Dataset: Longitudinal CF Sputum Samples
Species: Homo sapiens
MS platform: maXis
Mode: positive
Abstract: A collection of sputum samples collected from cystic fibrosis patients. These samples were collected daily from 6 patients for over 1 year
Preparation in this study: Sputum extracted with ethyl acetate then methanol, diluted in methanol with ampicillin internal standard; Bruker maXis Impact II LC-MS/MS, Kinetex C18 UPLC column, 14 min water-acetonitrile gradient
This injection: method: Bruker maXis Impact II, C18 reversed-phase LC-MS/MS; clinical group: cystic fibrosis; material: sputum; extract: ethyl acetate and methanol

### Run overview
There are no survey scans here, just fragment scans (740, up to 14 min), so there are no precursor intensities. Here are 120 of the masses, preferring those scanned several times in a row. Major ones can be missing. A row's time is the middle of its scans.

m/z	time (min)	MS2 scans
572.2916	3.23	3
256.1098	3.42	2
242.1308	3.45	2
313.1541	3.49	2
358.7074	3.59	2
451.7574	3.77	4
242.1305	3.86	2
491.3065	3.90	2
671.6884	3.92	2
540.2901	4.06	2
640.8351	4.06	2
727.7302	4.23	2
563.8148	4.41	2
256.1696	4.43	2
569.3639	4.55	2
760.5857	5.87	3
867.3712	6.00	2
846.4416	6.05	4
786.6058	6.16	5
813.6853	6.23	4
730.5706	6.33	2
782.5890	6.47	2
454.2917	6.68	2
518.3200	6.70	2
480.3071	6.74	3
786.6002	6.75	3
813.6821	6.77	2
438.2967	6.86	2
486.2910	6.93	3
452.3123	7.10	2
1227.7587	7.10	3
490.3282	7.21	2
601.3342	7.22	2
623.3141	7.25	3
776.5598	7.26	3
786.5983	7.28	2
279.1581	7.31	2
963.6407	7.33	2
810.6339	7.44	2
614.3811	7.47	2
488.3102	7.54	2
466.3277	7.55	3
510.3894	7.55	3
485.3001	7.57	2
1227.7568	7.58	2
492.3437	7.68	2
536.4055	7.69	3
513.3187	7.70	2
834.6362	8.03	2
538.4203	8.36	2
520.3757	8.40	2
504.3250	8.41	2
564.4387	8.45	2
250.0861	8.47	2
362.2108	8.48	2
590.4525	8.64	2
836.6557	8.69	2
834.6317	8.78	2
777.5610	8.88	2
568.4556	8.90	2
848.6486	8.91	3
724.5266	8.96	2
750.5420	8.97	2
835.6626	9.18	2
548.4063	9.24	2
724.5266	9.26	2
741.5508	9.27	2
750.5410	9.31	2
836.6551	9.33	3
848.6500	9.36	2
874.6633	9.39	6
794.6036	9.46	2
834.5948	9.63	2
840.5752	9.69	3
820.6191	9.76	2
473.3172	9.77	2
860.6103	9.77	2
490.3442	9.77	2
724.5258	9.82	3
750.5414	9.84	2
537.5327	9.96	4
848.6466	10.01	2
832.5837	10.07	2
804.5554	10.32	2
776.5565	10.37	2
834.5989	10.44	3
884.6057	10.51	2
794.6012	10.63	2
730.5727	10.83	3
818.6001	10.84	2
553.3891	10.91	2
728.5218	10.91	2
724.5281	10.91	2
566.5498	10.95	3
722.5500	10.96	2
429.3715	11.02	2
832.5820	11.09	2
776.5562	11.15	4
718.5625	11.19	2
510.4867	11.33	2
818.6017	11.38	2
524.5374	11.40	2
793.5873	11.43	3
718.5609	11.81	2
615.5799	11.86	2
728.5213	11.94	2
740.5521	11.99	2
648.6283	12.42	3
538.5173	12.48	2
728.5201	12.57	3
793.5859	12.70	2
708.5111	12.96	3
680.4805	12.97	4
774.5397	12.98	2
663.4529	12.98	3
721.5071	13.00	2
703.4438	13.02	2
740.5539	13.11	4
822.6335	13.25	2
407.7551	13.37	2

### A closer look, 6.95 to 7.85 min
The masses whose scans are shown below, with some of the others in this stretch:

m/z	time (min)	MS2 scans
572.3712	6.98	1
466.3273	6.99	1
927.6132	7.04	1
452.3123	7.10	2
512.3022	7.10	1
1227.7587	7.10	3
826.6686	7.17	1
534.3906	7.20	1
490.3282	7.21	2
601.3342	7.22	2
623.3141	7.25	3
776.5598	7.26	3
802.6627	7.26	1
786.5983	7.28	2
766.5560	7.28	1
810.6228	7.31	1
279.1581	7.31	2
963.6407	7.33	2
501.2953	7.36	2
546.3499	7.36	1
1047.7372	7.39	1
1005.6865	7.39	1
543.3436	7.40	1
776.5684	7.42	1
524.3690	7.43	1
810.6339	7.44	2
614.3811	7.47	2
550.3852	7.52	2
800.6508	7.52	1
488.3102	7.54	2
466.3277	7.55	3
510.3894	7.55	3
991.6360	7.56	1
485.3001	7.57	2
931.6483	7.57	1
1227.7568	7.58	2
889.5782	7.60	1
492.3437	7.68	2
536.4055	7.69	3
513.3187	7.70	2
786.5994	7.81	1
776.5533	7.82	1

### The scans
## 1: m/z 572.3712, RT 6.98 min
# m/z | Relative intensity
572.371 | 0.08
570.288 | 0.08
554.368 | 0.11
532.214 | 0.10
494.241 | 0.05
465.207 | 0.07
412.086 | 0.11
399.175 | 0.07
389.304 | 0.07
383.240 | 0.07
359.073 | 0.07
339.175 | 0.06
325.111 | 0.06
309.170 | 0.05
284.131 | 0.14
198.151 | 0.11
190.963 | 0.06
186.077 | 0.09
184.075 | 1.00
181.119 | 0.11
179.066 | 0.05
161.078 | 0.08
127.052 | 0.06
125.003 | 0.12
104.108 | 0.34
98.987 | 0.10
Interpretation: Level 3: LPC 22:4 | C30H54NO7P | [M+H]+. The chain is known only by its carbons and double bonds.
Peak formulas, by exact mass:
  m/z 572.371 precursor
  m/z 554.368 C30H53NO6P+ (loss of H2O)
  m/z 389.304 C25H41O3+
  m/z 339.175 C18H28O4P+
  m/z 284.131 C17H18NO3+
  m/z 198.151 C11H20NO2+
  m/z 127.052 C3H12O3P+
  m/z 104.108 C5H14NO+

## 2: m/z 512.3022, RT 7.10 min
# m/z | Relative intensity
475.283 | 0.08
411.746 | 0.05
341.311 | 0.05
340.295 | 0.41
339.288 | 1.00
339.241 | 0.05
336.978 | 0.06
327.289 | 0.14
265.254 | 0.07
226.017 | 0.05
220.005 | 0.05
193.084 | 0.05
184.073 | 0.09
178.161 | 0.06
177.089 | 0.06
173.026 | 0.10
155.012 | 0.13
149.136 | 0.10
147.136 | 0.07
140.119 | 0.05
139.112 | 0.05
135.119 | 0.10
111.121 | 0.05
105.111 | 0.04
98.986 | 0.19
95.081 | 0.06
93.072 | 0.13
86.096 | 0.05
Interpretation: Tentative composition C23H47NO9P+. This scan alone may not settle the call.
Peak formulas, by exact mass:
  m/z 339.288 C21H39O3+
  m/z 327.289 C20H39O3+
  m/z 265.254 C18H33O+
  m/z 178.161 C12H20N+
  m/z 139.112 C9H15O+
  m/z 135.119 C10H15+
  m/z 98.986 H4O4P+
  m/z 93.072 C7H9+
  m/z 86.096 C5H12N+

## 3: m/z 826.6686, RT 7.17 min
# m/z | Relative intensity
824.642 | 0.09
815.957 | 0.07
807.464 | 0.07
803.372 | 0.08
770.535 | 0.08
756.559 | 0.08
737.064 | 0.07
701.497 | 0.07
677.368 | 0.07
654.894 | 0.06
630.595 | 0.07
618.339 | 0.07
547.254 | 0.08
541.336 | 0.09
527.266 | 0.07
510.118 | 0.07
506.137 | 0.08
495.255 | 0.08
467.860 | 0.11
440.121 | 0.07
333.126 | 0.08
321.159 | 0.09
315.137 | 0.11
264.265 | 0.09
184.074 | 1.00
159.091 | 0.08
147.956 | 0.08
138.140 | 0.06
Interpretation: ether phosphatidylcholine; PC O-40:3; C48H92NO7P; [M+H]+.

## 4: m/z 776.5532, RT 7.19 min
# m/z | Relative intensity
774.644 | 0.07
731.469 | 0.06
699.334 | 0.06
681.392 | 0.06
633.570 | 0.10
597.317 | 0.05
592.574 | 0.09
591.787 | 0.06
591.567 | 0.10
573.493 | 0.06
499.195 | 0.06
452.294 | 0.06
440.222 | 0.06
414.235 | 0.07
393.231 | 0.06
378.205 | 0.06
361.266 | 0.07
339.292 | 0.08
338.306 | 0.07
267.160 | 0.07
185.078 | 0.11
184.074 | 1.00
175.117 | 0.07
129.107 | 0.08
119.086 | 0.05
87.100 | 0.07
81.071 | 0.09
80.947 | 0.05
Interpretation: Tentative composition C45H79NO7P+.
Peak formulas, by exact mass:
  m/z 573.493 C37H65O4+
  m/z 452.294 C25H43NO4P+
  m/z 440.222 C22H35NO6P+
  m/z 339.292 C21H39O3+
  m/z 338.306 C21H40NO2+
  m/z 267.160 C15H23O4+
  m/z 119.086 C9H11+
  m/z 81.071 C6H9+

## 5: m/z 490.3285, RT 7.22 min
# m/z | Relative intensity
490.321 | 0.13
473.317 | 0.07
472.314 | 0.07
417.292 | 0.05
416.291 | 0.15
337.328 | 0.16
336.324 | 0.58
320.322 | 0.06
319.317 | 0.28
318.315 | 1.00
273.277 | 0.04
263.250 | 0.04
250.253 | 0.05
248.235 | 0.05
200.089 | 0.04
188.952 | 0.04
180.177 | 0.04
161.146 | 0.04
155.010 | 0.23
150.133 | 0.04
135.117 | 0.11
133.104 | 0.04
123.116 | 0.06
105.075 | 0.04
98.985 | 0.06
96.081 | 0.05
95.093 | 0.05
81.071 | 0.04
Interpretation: Ion C25H49NO6P+, likely [M+H]+ of C25H48NO6P; structure open. Likely class: Glycerophospholipids.
Chance of each structure for C25H48NO6P [M+H]+:
  CCC=CCC=CCC=CCCCCCCCCCCNCCOP(=O)(O)OCC(O)CO (in silico) 0.06
  CCCCCCCCC=CCCCCCCCCC#COCC(O)COP(=O)(O)OCCN 0.04
  not listed 0.90
Peak formulas, by exact mass:
  m/z 416.291 C22H43NO4P+ (loss of C3H6O2)
  m/z 336.324 C22H42NO+
  m/z 318.315 C22H40N+
  m/z 250.253 C17H32N+
  m/z 155.010 C3H8O5P+
  m/z 135.117 C10H15+
  m/z 123.116 C9H15+
  m/z 98.985 H4O4P+
  m/z 96.081 C6H10N+
  m/z 81.071 C6H9+

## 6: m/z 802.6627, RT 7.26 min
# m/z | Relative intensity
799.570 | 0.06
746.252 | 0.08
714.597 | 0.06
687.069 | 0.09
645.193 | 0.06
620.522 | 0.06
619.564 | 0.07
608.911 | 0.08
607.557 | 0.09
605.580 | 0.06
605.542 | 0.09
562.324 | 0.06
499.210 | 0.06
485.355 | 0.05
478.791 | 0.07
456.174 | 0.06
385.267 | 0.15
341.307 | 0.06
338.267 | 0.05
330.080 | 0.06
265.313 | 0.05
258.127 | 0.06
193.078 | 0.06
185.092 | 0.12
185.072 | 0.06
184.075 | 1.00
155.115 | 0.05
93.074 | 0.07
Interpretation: Level 3: PC O-38:1 | C46H92NO7P | [M+H]+.
Peak formulas, by exact mass:
  m/z 714.597 C45H81NO3P+
  m/z 619.564 C40H75O4+
  m/z 341.307 C21H41O3+
  m/z 338.267 C20H36NO3+
  m/z 185.092 C6H18O4P+

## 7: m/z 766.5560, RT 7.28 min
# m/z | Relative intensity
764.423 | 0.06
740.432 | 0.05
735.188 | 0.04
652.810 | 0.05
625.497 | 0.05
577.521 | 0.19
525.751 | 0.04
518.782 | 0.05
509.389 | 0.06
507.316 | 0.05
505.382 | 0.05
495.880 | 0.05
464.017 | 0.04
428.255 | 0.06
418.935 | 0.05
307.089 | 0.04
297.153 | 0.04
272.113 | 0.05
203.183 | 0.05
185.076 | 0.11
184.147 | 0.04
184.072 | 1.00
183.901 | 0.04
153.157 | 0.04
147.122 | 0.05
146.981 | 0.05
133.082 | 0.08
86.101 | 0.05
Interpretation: Tentative composition C40H81NO10P+. This scan alone may not settle the call.
Peak formulas, by exact mass:
  m/z 577.521 C37H69O4+
  m/z 272.113 C12H18NO6+

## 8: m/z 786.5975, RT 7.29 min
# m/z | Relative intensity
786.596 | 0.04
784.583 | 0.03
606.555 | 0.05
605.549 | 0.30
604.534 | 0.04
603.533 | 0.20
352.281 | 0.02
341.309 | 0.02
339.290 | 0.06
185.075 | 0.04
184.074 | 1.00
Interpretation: [M+H]+ of PC 36:2, C44H84NO8P (rule-based lipid annotation).
Peak formulas, by exact mass:
  m/z 786.596 precursor
  m/z 339.290 C21H39O3+

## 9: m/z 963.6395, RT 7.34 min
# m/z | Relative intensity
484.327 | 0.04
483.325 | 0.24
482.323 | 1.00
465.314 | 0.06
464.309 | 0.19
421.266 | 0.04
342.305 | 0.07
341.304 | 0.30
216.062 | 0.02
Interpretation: Composition C46H97N2O14P2+; not identified further. Likely class: Glycerophospholipids.
Peak formulas, by exact mass:
  m/z 341.304 C21H41O3+

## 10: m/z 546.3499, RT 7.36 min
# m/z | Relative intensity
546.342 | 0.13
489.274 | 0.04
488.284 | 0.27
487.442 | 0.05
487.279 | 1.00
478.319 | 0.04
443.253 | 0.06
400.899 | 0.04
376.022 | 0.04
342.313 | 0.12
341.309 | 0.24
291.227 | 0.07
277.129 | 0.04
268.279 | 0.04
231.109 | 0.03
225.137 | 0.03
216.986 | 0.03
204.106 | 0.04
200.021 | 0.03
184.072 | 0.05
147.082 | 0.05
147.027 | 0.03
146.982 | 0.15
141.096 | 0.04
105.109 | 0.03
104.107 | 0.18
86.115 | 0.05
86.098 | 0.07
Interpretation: Tentative: LPC 18:0 (C26H54NO7P, [M+Na]+). Compound class: lysophosphatidylcholine.
Peak formulas, by exact mass:
  m/z 487.279 C23H45NaO7P+ (loss of C3H9N)
  m/z 146.982 C2H5NaO4P+
  m/z 104.107 C5H14NO+
  m/z 86.098 C5H12N+

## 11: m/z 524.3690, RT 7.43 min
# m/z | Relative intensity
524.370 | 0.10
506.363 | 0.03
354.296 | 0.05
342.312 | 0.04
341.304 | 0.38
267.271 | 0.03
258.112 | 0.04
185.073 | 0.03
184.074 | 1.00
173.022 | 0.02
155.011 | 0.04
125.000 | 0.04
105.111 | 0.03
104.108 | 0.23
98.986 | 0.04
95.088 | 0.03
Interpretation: Elutes with scan 10, and together they fit one molecule, C26H54NO7P, as [M+Na]+ there and [M+H]+ here. Level 3: LPC 18:0 | C26H54NO7P | [M+H]+.
Peak formulas, by exact mass:
  m/z 524.370 precursor
  m/z 341.304 C21H41O3+
  m/z 104.108 C5H14NO+

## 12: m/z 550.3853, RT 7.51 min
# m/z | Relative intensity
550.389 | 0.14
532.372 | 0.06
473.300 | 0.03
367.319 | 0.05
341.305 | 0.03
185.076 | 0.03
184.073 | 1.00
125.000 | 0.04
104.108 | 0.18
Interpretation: Lipid: LPC 20:1 (C28H56NO7P, [M+H]+). Double-bond position and branching are not determined.
Peak formulas, by exact mass:
  m/z 550.389 precursor
  m/z 532.372 C28H55NO6P+ (loss of H2O)
  m/z 367.319 C23H43O3+
  m/z 125.000 C2H6O4P+
  m/z 104.108 C5H14NO+

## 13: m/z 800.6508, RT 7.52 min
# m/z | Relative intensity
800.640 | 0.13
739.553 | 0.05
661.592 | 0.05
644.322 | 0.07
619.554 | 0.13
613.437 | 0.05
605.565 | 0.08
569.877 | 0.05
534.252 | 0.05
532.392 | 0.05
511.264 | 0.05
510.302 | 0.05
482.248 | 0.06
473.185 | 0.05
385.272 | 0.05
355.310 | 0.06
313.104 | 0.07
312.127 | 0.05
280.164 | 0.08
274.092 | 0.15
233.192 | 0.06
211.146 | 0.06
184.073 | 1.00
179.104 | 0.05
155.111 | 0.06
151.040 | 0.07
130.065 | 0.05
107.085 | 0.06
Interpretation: [M+H]+ of PC O-38:2, C46H90NO7P (rule-based lipid annotation).
Peak formulas, by exact mass:
  m/z 661.592 C39H82O5P+
  m/z 233.192 C16H25O+
  m/z 211.146 C9H24O3P+
  m/z 151.040 C8H7O3+
  m/z 130.065 C9H8N+
  m/z 107.085 C8H11+

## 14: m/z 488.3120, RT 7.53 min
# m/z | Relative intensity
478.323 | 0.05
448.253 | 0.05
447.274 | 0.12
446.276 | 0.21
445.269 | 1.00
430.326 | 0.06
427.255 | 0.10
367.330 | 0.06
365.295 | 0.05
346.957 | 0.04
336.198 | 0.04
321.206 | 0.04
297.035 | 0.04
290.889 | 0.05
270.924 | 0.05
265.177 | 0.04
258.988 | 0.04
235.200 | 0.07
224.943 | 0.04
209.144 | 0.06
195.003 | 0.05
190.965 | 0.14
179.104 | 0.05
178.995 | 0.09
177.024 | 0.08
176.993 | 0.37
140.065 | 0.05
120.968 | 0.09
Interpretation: A weak lead: LPE O-18:1, C23H48NO6P, [M+Na]+.
Peak formulas, by exact mass:
  m/z 445.269 C21H43NaO6P+ (loss of C2H5N)
  m/z 336.198 C15H31NO5P+
  m/z 195.003 C3H9NaO6P+
  m/z 179.104 C9H16NaO2+
  m/z 176.993 C3H7NaO5P+
  m/z 120.968 C2H2O4P+

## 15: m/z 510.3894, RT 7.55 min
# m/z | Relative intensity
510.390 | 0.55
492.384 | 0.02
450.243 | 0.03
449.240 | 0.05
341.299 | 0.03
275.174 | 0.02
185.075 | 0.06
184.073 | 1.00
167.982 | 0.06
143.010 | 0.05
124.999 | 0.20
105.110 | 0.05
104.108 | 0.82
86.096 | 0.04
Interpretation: [M+H]+ of LPC O-18:0, C26H56NO6P; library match, given at the level the spectrum supports. Compound class: ether lysophosphatidylcholine.
Peak formulas, by exact mass:
  m/z 510.390 precursor
  m/z 492.384 C26H55NO5P+ (loss of H2O)
  m/z 124.999 C2H6O4P+
  m/z 104.108 C5H14NO+
  m/z 86.096 C5H12N+

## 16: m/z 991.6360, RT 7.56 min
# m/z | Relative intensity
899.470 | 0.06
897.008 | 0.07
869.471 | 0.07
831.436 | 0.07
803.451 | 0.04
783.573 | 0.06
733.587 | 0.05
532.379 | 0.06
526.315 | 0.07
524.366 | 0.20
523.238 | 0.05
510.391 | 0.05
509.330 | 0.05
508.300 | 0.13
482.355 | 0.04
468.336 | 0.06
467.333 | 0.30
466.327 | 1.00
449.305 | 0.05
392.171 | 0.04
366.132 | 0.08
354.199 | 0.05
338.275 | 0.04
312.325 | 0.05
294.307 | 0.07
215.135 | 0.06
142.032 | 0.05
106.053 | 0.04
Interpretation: Tentative composition C54H96KO13+. Another ion of the same compound would help confirm this.

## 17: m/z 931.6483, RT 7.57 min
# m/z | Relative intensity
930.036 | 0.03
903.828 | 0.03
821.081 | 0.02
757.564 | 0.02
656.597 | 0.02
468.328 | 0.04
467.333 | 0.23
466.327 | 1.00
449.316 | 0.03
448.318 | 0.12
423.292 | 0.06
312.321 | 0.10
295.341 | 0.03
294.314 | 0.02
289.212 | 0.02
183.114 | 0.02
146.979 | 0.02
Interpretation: Appears at about the same time as scan 14, and the two masses fit one molecule, C23H48NO6P, as [M+Na]+ there and [2M+H]+ here. That would make the ion C46H97N2O12P2+.

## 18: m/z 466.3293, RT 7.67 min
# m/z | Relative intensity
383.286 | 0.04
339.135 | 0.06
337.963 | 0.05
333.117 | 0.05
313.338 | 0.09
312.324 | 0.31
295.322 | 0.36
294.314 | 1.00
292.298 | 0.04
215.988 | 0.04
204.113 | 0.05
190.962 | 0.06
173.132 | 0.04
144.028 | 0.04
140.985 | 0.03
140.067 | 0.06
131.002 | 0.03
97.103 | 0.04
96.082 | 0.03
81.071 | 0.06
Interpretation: Elutes with scan 14, and together they fit one molecule, C23H48NO6P, as [M+Na]+ there and [M+H]+ here. That would make the ion C23H49NO6P+.
Chance of each structure for C23H48NO6P [M+H]+:
  CCCCCCCCC=CCCCCCCCCNCCOP(=O)(O)OCC(O)CO (in silico) 0.09
  not listed 0.91
Peak formulas, by exact mass:
  m/z 312.324 C20H42NO+
  m/z 294.314 C20H40N+
  m/z 97.103 C7H13+
  m/z 81.071 C6H9+

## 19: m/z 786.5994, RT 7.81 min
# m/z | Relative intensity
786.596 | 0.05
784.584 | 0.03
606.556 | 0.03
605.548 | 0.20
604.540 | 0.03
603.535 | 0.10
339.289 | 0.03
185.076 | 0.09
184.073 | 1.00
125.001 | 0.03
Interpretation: [M+H]+ of PC 36:2, C44H84NO8P (rule-based lipid annotation).

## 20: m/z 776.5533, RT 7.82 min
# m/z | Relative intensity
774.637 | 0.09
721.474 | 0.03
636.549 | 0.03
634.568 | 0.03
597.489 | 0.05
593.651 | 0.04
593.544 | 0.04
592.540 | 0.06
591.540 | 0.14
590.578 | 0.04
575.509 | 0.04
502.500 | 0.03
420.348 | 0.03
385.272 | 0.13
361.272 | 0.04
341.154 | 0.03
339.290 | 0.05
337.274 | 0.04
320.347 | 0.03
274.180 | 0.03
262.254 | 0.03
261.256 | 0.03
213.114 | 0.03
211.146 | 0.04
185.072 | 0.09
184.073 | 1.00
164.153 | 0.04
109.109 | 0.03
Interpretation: Tentative composition C45H79NO7P+. Likely class: Glycerophospholipids. This scan alone may not settle the call.
Peak formulas, by exact mass:
  m/z 591.540 C38H71O4+
  m/z 575.509 C37H67O4+
  m/z 361.272 C23H37O3+
  m/z 339.290 C21H39O3+

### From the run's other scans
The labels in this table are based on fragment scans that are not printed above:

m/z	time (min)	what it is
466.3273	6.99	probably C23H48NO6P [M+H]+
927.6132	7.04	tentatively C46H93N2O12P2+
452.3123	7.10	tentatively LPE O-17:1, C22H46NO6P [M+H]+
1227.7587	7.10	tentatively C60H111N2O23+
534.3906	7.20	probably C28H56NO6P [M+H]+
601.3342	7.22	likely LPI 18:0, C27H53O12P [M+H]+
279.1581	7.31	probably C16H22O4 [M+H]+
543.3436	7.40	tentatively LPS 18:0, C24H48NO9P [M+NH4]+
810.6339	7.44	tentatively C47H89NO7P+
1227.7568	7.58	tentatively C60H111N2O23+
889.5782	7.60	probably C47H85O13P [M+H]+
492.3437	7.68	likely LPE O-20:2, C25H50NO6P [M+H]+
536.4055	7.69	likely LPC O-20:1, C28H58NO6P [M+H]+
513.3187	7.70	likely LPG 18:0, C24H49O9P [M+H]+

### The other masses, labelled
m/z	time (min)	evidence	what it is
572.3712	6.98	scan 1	LPC 22:4, C30H54NO7P [M+H]+
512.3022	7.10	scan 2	tentatively C23H47NO9P+
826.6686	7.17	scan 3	PC O-40:3, C48H92NO7P [M+H]+
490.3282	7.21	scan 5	probably C25H48NO6P [M+H]+
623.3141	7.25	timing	probably [M+Na]+ of the molecule that gives 601.3342 (likely LPI 18:0)
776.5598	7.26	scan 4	tentatively C45H79NO7P+
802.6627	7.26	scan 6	PC O-38:1, C46H92NO7P [M+H]+
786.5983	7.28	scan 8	PC 36:2, C44H84NO8P [M+H]+
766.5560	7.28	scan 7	tentatively C40H81NO10P+
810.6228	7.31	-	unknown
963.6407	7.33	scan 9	C46H97N2O14P2+
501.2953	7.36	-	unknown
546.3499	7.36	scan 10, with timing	probably [M+Na]+ of the molecule that gives 524.3690 (LPC 18:0)
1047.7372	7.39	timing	probably [2M+H]+ of the molecule that gives 524.3690 (LPC 18:0)
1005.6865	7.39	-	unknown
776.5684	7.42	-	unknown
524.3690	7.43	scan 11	LPC 18:0, C26H54NO7P [M+H]+
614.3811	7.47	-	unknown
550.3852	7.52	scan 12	LPC 20:1, C28H56NO7P [M+H]+
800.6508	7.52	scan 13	PC O-38:2, C46H90NO7P [M+H]+
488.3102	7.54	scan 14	tentatively LPE O-18:1, C23H48NO6P [M+Na]+
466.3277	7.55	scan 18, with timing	probably [M+H]+ of the molecule that gives 488.3102 (tentatively LPE O-18:1)
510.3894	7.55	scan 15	putatively LPC O-18:0, C26H56NO6P [M+H]+
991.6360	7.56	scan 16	tentatively C54H96KO13+
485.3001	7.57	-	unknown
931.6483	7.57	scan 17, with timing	probably [2M+H]+ of the molecule that gives 488.3102 (tentatively LPE O-18:1)
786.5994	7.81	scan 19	PC 36:2, C44H84NO8P [M+H]+
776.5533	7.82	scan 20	tentatively C45H79NO7P+

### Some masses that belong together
- At 7.22 min, 2 masses probably come from one molecule, likely LPI 18:0 (C27H53O12P): 601.3342 [M+H]+ and 623.3141 [M+Na]+.
- At 7.43 min, 3 masses probably come from one molecule, LPC 18:0 (C26H54NO7P): 524.3690 [M+H]+, 546.3499 [M+Na]+ and 1047.7372 [2M+H]+.
- At 7.54 min, 3 masses probably come from one molecule, tentatively LPE O-18:1 (C23H48NO6P): 488.3102 [M+Na]+, 466.3277 [M+H]+ and 931.6483 [2M+H]+.